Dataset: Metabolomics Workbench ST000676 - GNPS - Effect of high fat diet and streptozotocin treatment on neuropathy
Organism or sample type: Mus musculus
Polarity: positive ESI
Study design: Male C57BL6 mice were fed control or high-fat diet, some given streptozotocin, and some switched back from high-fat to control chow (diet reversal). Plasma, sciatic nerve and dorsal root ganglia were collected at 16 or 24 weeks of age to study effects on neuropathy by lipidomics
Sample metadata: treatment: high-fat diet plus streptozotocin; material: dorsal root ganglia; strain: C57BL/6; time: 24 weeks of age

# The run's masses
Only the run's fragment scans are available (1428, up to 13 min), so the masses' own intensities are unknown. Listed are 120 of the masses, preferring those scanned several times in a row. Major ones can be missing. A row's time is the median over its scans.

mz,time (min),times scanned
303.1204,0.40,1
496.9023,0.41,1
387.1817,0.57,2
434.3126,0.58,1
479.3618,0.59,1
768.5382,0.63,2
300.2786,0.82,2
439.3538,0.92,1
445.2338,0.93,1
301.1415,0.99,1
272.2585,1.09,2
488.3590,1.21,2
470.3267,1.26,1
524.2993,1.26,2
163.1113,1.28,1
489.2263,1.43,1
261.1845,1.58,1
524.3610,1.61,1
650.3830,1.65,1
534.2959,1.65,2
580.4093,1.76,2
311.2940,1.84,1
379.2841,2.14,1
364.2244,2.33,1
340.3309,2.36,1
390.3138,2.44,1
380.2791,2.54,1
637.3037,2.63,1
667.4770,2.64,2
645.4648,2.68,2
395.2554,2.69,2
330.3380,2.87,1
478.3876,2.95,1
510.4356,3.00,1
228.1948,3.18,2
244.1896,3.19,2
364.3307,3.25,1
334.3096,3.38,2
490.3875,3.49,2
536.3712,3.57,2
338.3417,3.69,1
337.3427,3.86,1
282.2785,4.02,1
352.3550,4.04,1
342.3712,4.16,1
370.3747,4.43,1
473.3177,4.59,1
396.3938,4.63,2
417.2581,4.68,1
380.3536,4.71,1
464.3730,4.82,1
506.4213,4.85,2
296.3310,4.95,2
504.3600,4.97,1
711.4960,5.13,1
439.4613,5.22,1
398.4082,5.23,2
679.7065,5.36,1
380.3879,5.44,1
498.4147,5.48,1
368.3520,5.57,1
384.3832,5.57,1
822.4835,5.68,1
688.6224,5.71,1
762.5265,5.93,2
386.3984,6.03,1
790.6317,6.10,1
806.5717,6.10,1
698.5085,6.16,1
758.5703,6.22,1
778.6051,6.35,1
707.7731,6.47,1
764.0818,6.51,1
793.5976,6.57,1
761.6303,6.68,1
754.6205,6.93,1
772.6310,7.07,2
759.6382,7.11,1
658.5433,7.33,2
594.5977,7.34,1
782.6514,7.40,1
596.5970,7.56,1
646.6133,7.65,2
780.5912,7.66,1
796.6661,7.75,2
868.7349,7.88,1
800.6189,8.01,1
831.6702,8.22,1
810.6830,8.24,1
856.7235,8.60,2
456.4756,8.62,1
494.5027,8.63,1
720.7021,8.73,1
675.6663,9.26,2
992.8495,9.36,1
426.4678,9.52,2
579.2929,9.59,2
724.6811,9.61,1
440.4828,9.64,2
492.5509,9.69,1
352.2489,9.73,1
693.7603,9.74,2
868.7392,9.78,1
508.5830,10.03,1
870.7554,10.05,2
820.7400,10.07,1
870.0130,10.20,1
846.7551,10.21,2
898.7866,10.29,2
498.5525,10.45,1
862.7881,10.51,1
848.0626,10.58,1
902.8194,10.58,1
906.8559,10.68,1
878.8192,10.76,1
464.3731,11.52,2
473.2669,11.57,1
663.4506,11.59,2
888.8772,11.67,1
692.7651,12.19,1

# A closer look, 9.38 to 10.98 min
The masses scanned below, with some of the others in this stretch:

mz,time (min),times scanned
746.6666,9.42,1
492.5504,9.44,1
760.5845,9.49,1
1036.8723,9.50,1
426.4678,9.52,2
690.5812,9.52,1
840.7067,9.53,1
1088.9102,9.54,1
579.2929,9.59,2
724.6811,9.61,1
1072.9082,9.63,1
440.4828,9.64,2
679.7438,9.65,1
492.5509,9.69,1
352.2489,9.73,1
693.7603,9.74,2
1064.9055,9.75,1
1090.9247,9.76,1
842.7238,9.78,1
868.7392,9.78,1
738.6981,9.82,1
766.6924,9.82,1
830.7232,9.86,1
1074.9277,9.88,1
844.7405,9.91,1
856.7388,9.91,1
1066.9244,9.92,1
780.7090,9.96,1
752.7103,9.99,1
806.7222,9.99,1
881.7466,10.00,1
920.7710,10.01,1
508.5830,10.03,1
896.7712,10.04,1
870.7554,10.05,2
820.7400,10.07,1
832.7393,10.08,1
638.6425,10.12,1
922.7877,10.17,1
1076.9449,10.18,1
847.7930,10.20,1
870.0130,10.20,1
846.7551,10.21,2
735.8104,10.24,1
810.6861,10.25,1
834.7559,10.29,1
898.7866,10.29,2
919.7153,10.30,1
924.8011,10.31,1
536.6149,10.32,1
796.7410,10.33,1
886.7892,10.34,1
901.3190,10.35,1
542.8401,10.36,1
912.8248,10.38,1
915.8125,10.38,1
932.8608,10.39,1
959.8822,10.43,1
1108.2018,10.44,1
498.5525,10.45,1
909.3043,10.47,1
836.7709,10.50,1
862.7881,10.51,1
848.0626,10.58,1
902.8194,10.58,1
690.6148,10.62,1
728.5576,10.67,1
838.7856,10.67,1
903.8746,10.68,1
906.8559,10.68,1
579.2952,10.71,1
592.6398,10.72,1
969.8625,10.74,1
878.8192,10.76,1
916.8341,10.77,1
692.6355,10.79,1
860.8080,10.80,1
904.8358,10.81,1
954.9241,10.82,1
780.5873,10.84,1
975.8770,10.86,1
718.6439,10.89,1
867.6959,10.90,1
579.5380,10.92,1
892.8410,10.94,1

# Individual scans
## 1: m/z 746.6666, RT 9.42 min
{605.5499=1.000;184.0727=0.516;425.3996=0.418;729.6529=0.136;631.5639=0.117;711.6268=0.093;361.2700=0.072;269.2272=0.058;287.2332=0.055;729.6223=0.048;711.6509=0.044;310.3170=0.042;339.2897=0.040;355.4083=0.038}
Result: The fragments point to diacylglycerol: DG 20:4_24:0, C47H84O5, [M+NH4]+. Double-bond positions are not determined.

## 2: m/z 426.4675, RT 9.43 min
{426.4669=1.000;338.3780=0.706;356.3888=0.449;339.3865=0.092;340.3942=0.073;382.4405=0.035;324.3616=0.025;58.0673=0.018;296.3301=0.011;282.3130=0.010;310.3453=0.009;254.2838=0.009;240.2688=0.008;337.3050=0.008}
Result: Fragment formulas: 382.4405 C26H56N+, 356.3888 C23H50NO+, 340.3942 C23H50N+, 338.3780 C23H48N+. Ion formula C28H60NO+; adduct and structure open.

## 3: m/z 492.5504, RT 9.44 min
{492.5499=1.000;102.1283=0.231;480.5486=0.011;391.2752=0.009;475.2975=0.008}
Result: Ion formula C34H70N+; adduct and structure open.

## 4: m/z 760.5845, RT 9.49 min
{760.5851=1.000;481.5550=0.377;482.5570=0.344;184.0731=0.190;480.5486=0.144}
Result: Fragment formulas: 480.5486 C33H70N+, 184.0731 C5H15NO4P+. Tentative composition C42H83NO8P+.

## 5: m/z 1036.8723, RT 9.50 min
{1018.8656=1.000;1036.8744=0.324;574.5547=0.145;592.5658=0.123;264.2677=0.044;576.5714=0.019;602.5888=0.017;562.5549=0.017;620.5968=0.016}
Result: C62H118NO10+; most likely C62H117NO10 as [M+H]+. No structure assigned. Likely class: Sphingolipids.

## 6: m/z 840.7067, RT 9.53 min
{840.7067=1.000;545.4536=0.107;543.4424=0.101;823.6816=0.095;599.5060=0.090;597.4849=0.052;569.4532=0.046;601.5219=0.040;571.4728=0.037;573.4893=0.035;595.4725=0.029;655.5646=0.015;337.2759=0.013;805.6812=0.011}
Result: Peaks explained: 823.6816 C53H91O6+, 545.4536 C35H61O4+, 543.4424 C35H59O4+. triacylglycerol; TG 50:6; C53H90O6; [M+NH4]+. Sum composition; the individual chains are not resolved.

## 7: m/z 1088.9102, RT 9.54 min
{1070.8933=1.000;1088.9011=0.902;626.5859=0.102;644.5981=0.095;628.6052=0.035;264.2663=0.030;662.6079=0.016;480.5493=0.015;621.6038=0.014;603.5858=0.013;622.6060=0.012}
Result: Losses from the precursor: H2O to 1070.8933. Fragments: 1070.8933 C66H120NO9+, 644.5981 C42H78NO3+, 626.5859 C42H76NO2+. C66H122NO10+; most likely C66H121NO10 as [M+H]+. No structure assigned.
Chance of each structure for C66H121NO10 [M+H]+:
- CCCCCC=CCC=CCCCCCCCCCCCCC(O)C(=O)NC(COC1OC(CO)C(O)C(O)C1OC(=O)CCCCCCCCCC=CCCCCCC)C(O)C=CCCCCCCCCCCCCC, p=0.28
- CCCCCC=CCC=CCCCCCCCCCCCCCCC(O)C(=O)NC(COC1OC(CO)C(O)C(O)C1OC(=O)CCCCCCCCCC=CCCCCCC)C(O)C=CCCCCCCCCCCC, p=0.04
- none of these, p=0.68

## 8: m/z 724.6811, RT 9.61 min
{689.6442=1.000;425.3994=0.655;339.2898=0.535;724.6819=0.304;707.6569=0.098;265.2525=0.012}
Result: Level 3: DG 18:1_24:0 | C45H86O5 | [M+NH4]+.

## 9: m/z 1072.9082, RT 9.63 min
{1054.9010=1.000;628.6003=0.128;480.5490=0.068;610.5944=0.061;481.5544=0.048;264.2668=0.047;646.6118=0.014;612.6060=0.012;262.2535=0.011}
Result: Fragment formulas: 1054.9010 C66H120NO8+, 628.6003 C42H78NO2+, 480.5490 C33H70N+. [M+H]+ of HexCer 60:5;O3, C66H121NO9.

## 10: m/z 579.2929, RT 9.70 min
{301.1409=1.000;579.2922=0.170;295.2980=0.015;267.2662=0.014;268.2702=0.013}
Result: Ion formula C32H44NaO8+; adduct and structure open.

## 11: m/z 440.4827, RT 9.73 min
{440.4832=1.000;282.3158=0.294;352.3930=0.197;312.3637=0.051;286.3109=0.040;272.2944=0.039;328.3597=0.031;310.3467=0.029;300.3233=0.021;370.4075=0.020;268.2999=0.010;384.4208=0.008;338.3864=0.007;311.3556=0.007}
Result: Assigned ions: 352.3930 C24H50N+, 312.3637 C21H46N+, 286.3109 C18H40NO+, 282.3158 C19H40N+. Ion formula C29H62NO+; adduct and structure open.

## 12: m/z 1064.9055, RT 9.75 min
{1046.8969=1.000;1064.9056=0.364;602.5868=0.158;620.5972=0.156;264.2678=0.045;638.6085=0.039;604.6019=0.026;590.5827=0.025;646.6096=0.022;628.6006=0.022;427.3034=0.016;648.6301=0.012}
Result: C64H122NO10+; most likely C64H121NO10 as [M+H]+. No structure assigned.
Chance of each structure for C64H121NO10 [M+H]+:
- CCCCCCC=CCCCCCCCCCC(=O)OC1C(OCC(NC(=O)C(O)CCCCCCCCCCCCCCCCCCCC)C(O)C=CCCCCCCCCCCCCC)OC(CO)C(O)C1O, p=0.29
- none of these, p=0.71

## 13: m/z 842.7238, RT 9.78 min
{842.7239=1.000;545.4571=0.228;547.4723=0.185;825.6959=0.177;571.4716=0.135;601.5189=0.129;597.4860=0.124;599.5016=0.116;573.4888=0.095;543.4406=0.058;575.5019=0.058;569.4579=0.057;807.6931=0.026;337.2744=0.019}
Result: triacylglycerol; TG 50:5; C53H92O6; [M+NH4]+. Only the total of carbons and double bonds is known.

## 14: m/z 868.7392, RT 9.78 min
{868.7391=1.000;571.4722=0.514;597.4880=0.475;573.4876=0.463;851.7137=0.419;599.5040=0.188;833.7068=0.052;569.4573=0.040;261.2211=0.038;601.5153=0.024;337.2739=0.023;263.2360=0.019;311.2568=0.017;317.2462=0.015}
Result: triacylglycerol; TG 52:6; C55H94O6; [M+NH4]+. Only the total of carbons and double bonds is known.

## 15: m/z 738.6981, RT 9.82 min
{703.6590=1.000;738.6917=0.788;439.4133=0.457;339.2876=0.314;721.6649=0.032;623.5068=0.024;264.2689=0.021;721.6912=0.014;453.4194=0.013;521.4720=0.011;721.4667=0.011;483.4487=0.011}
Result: [M+NH4]+ of DG 18:1_25:0, C46H88O5 (rule-based lipid annotation). Chain lengths come from the fragments; sn-positions and double-bond positions are open.

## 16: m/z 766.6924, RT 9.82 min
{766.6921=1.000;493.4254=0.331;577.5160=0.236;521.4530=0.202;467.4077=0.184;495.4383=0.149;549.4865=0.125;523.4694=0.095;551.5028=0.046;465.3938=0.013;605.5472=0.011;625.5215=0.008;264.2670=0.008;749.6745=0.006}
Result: triacylglycerol; TG 44:1; C47H88O6; [M+NH4]+.

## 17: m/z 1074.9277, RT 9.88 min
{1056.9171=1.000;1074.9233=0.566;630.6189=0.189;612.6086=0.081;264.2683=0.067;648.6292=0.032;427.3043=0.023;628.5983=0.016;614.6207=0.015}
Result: C66H124NO9+; most likely C66H123NO9 as [M+H]+. No structure assigned.
Chance of each structure for C66H123NO9 [M+H]+:
- CCCCCCC=CCCCCCCCCCC(=O)OC1C(OCC(NC(=O)CCCCCCCCCCCCCC=CCCCCCCCC)C(O)C=CCCCCCCCCCCCCC)OC(CO)C(O)C1O (in silico), p=0.17
- none of these, p=0.83

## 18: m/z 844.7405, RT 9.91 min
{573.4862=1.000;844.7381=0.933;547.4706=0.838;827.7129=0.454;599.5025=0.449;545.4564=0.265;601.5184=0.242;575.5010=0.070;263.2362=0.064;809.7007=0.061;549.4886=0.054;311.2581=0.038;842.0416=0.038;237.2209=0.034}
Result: Assigned ions: 573.4862 C37H65O4+, 547.4706 C35H63O4+. Level 3: TG 50:4 | C53H94O6 | [M+NH4]+.

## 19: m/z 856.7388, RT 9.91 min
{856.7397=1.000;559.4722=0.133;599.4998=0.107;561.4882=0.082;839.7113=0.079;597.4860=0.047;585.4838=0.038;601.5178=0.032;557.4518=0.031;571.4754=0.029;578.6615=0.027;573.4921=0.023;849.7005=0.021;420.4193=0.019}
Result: Ion formula C54H98NO6+; adduct and structure open.

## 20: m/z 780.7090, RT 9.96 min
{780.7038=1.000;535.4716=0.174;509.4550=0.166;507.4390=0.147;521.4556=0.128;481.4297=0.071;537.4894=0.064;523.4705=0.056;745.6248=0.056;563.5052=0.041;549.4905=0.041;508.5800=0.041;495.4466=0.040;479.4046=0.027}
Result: Ion formula C48H94NO6+; adduct and structure open.

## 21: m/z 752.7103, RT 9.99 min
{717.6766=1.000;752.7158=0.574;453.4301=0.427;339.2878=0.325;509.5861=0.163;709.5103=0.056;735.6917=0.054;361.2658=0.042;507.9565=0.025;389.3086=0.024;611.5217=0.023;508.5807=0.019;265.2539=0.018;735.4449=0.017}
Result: The fragments point to diacylglycerol: DG 18:1_26:0, C47H90O5, [M+NH4]+.

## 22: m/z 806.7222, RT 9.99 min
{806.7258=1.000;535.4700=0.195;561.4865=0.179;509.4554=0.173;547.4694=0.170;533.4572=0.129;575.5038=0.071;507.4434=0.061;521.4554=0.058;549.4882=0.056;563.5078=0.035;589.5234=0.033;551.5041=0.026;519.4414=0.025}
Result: triacylglycerol; TG 47:2; C50H92O6; [M+NH4]+. Only the total of carbons and double bonds is known.

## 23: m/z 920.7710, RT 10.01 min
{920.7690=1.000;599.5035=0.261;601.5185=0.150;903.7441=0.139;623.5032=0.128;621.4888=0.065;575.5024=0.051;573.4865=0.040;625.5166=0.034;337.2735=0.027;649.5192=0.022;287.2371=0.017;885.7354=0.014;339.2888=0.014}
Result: Assigned ions: 903.7441 C59H99O6+, 623.5032 C41H67O4+, 601.5185 C39H69O4+, 599.5035 C39H67O4+. Lipid: TG 56:8 (C59H98O6, [M+NH4]+). Only the total of carbons and double bonds is known.

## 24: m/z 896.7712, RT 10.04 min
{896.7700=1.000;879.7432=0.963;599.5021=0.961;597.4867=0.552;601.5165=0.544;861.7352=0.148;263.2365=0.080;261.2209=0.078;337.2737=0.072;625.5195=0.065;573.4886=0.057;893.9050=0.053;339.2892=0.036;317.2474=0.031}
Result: Lipid: TG 54:6 (C57H98O6, [M+NH4]+).

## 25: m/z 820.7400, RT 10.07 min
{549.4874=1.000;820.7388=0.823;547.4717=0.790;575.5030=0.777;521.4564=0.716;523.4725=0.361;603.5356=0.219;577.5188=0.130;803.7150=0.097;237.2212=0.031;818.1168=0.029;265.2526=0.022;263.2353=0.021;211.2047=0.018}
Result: Assigned ions: 575.5030 C37H67O4+, 549.4874 C35H65O4+, 547.4717 C35H63O4+. [M+NH4]+ of TG 48:2, C51H94O6 (rule-based lipid annotation).

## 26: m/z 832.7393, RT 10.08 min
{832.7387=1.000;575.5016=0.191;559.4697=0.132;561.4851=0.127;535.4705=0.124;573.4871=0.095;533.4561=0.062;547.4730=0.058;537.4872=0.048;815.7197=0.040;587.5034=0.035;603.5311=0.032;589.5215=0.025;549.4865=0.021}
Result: Level 3: TG 49:3 | C52H94O6 | [M+NH4]+. Only the total of carbons and double bonds is known.

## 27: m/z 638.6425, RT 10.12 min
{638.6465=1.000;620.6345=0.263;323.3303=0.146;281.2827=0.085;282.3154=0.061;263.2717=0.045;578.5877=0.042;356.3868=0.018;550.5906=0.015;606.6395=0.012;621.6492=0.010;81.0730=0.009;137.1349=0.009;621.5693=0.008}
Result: C41H84NO3+; most likely C41H83NO3 as [M+H]+. No structure assigned.

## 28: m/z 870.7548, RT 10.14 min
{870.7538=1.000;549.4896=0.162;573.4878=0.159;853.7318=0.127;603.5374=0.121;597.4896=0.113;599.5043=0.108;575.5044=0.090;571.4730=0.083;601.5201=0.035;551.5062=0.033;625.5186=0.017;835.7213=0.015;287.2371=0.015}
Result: Assigned product ions: 853.7318 C55H97O6+, 603.5374 C39H71O4+, 599.5043 C39H67O4+, 597.4896 C39H65O4+, 575.5044 C37H67O4+, 573.4878 C37H65O4+. Ion formula C55H100NO6+; adduct and structure open. Likely class: Glycerolipids.

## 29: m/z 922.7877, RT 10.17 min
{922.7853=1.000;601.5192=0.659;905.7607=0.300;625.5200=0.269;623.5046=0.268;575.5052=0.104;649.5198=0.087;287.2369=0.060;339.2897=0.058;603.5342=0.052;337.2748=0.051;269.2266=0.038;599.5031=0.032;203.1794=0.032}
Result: [M+NH4]+ of TG 56:7, C59H100O6 (rule-based lipid annotation). Only the total of carbons and double bonds is known.

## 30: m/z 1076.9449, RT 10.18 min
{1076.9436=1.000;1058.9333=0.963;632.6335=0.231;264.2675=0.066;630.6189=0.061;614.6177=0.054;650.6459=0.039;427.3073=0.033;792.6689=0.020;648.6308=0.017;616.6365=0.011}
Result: [M+H]+ of HexCer 60:3;O3, C66H125NO9.

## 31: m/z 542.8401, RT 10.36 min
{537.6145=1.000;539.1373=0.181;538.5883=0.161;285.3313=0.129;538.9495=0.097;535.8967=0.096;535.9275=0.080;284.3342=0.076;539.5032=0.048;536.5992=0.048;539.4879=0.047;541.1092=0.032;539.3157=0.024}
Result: Reads as inorganic or metal-containing ion.

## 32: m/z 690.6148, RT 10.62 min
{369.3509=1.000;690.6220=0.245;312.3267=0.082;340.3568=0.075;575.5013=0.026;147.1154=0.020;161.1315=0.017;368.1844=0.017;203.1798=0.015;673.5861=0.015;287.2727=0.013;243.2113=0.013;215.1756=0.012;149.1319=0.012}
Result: Probably CE 20:4, C47H76O2, as [M+NH4]+.

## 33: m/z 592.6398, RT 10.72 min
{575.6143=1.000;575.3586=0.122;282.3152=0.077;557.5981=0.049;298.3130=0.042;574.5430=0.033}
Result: Ion formula C40H82NO+; adduct and structure open.

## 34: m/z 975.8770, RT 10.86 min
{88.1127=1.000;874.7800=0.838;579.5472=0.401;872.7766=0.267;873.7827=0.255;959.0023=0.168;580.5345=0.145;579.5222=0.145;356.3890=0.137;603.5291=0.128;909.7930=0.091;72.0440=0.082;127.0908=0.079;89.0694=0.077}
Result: Fragments with one fitting formula: 88.1127 C5H14N+, 72.0440 C3H6NO+. No confident formula. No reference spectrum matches.

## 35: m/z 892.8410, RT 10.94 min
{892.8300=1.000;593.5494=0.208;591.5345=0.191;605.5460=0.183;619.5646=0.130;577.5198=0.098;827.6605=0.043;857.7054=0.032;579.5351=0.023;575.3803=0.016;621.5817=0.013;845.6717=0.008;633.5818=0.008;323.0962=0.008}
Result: C56H110NO6+; most likely C56H106O6 as [M+NH4]+. No structure assigned.

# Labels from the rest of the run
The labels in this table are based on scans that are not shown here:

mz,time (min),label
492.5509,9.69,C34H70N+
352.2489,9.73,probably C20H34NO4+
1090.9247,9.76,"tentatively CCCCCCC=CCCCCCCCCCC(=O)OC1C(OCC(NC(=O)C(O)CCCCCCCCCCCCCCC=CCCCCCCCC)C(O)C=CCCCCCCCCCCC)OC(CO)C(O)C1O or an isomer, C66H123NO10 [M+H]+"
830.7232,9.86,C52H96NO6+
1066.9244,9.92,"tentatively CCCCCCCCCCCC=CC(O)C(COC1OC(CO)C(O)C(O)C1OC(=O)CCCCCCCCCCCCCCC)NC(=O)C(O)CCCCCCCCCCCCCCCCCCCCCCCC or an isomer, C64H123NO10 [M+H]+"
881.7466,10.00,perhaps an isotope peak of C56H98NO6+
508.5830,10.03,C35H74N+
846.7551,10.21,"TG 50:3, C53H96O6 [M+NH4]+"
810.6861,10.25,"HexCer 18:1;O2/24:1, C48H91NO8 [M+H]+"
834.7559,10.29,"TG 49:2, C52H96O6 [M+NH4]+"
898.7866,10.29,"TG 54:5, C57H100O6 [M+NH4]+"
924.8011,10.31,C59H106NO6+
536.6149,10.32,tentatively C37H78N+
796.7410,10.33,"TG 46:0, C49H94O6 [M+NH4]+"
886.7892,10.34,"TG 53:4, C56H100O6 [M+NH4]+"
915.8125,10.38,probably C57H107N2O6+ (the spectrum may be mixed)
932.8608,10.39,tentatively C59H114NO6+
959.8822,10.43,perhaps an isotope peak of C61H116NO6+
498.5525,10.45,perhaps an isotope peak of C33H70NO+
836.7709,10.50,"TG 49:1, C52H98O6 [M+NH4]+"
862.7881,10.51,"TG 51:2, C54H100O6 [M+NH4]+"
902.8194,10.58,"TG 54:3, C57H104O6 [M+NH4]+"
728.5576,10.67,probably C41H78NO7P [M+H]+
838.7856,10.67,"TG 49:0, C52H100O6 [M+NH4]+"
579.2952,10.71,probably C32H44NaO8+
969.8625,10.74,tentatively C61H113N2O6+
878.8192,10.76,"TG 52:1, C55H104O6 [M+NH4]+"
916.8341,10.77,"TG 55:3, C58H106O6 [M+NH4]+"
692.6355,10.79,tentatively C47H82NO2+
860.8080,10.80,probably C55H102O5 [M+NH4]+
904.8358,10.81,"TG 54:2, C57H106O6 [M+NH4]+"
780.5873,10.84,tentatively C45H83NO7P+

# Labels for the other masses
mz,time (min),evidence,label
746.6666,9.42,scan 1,"DG 20:4_24:0, C47H84O5 [M+NH4]+"
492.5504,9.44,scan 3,C34H70N+
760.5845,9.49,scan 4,tentatively C42H83NO8P+
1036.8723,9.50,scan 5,probably C62H117NO10 [M+H]+
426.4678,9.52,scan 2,C28H60NO+
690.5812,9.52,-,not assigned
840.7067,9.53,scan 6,"TG 50:6, C53H90O6 [M+NH4]+"
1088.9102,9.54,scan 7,probably C66H121NO10 [M+H]+
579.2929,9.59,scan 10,C32H44NaO8+
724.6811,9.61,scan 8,"DG 18:1_24:0, C45H86O5 [M+NH4]+"
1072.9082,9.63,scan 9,"HexCer 60:5;O3, C66H121NO9 [M+H]+"
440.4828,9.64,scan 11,C29H62NO+
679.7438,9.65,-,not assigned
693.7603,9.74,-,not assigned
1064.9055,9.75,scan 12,probably C64H121NO10 [M+H]+
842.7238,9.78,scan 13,"TG 50:5, C53H92O6 [M+NH4]+"
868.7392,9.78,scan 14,"TG 52:6, C55H94O6 [M+NH4]+"
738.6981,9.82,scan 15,"DG 18:1_25:0, C46H88O5 [M+NH4]+"
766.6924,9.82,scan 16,"TG 44:1, C47H88O6 [M+NH4]+"
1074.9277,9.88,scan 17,probably C66H123NO9 [M+H]+
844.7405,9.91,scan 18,"TG 50:4, C53H94O6 [M+NH4]+"
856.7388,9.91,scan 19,C54H98NO6+
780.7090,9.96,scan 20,C48H94NO6+
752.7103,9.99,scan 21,"DG 18:1_26:0, C47H90O5 [M+NH4]+"
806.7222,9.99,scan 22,"TG 47:2, C50H92O6 [M+NH4]+"
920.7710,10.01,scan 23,"TG 56:8, C59H98O6 [M+NH4]+"
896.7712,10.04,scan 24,"TG 54:6, C57H98O6 [M+NH4]+"
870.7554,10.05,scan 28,C55H100NO6+
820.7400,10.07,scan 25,"TG 48:2, C51H94O6 [M+NH4]+"
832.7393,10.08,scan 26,"TG 49:3, C52H94O6 [M+NH4]+"
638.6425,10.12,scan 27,probably C41H83NO3 [M+H]+
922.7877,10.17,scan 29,"TG 56:7, C59H100O6 [M+NH4]+"
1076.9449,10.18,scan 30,"HexCer 60:3;O3, C66H125NO9 [M+H]+"
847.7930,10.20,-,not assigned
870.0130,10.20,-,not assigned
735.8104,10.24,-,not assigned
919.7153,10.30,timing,probably [M+K]+ of the molecule that gives 898.7866 (TG 54:5)
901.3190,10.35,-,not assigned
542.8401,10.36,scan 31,probably an inorganic or metal-containing ion
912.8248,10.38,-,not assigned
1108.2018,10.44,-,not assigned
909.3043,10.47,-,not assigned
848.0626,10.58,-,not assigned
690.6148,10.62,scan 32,"likely CE 20:4, C47H76O2 [M+NH4]+"
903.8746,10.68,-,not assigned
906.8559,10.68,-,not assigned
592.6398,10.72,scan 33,C40H82NO+
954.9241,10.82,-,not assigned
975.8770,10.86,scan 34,not assigned
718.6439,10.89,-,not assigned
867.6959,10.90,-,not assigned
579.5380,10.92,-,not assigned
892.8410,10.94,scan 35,probably C56H106O6 [M+NH4]+

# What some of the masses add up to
- At 10.29 min, 2 masses probably come from one molecule, TG 54:5 (C57H100O6): 898.7866 [M+NH4]+ and 919.7153 [M+K]+.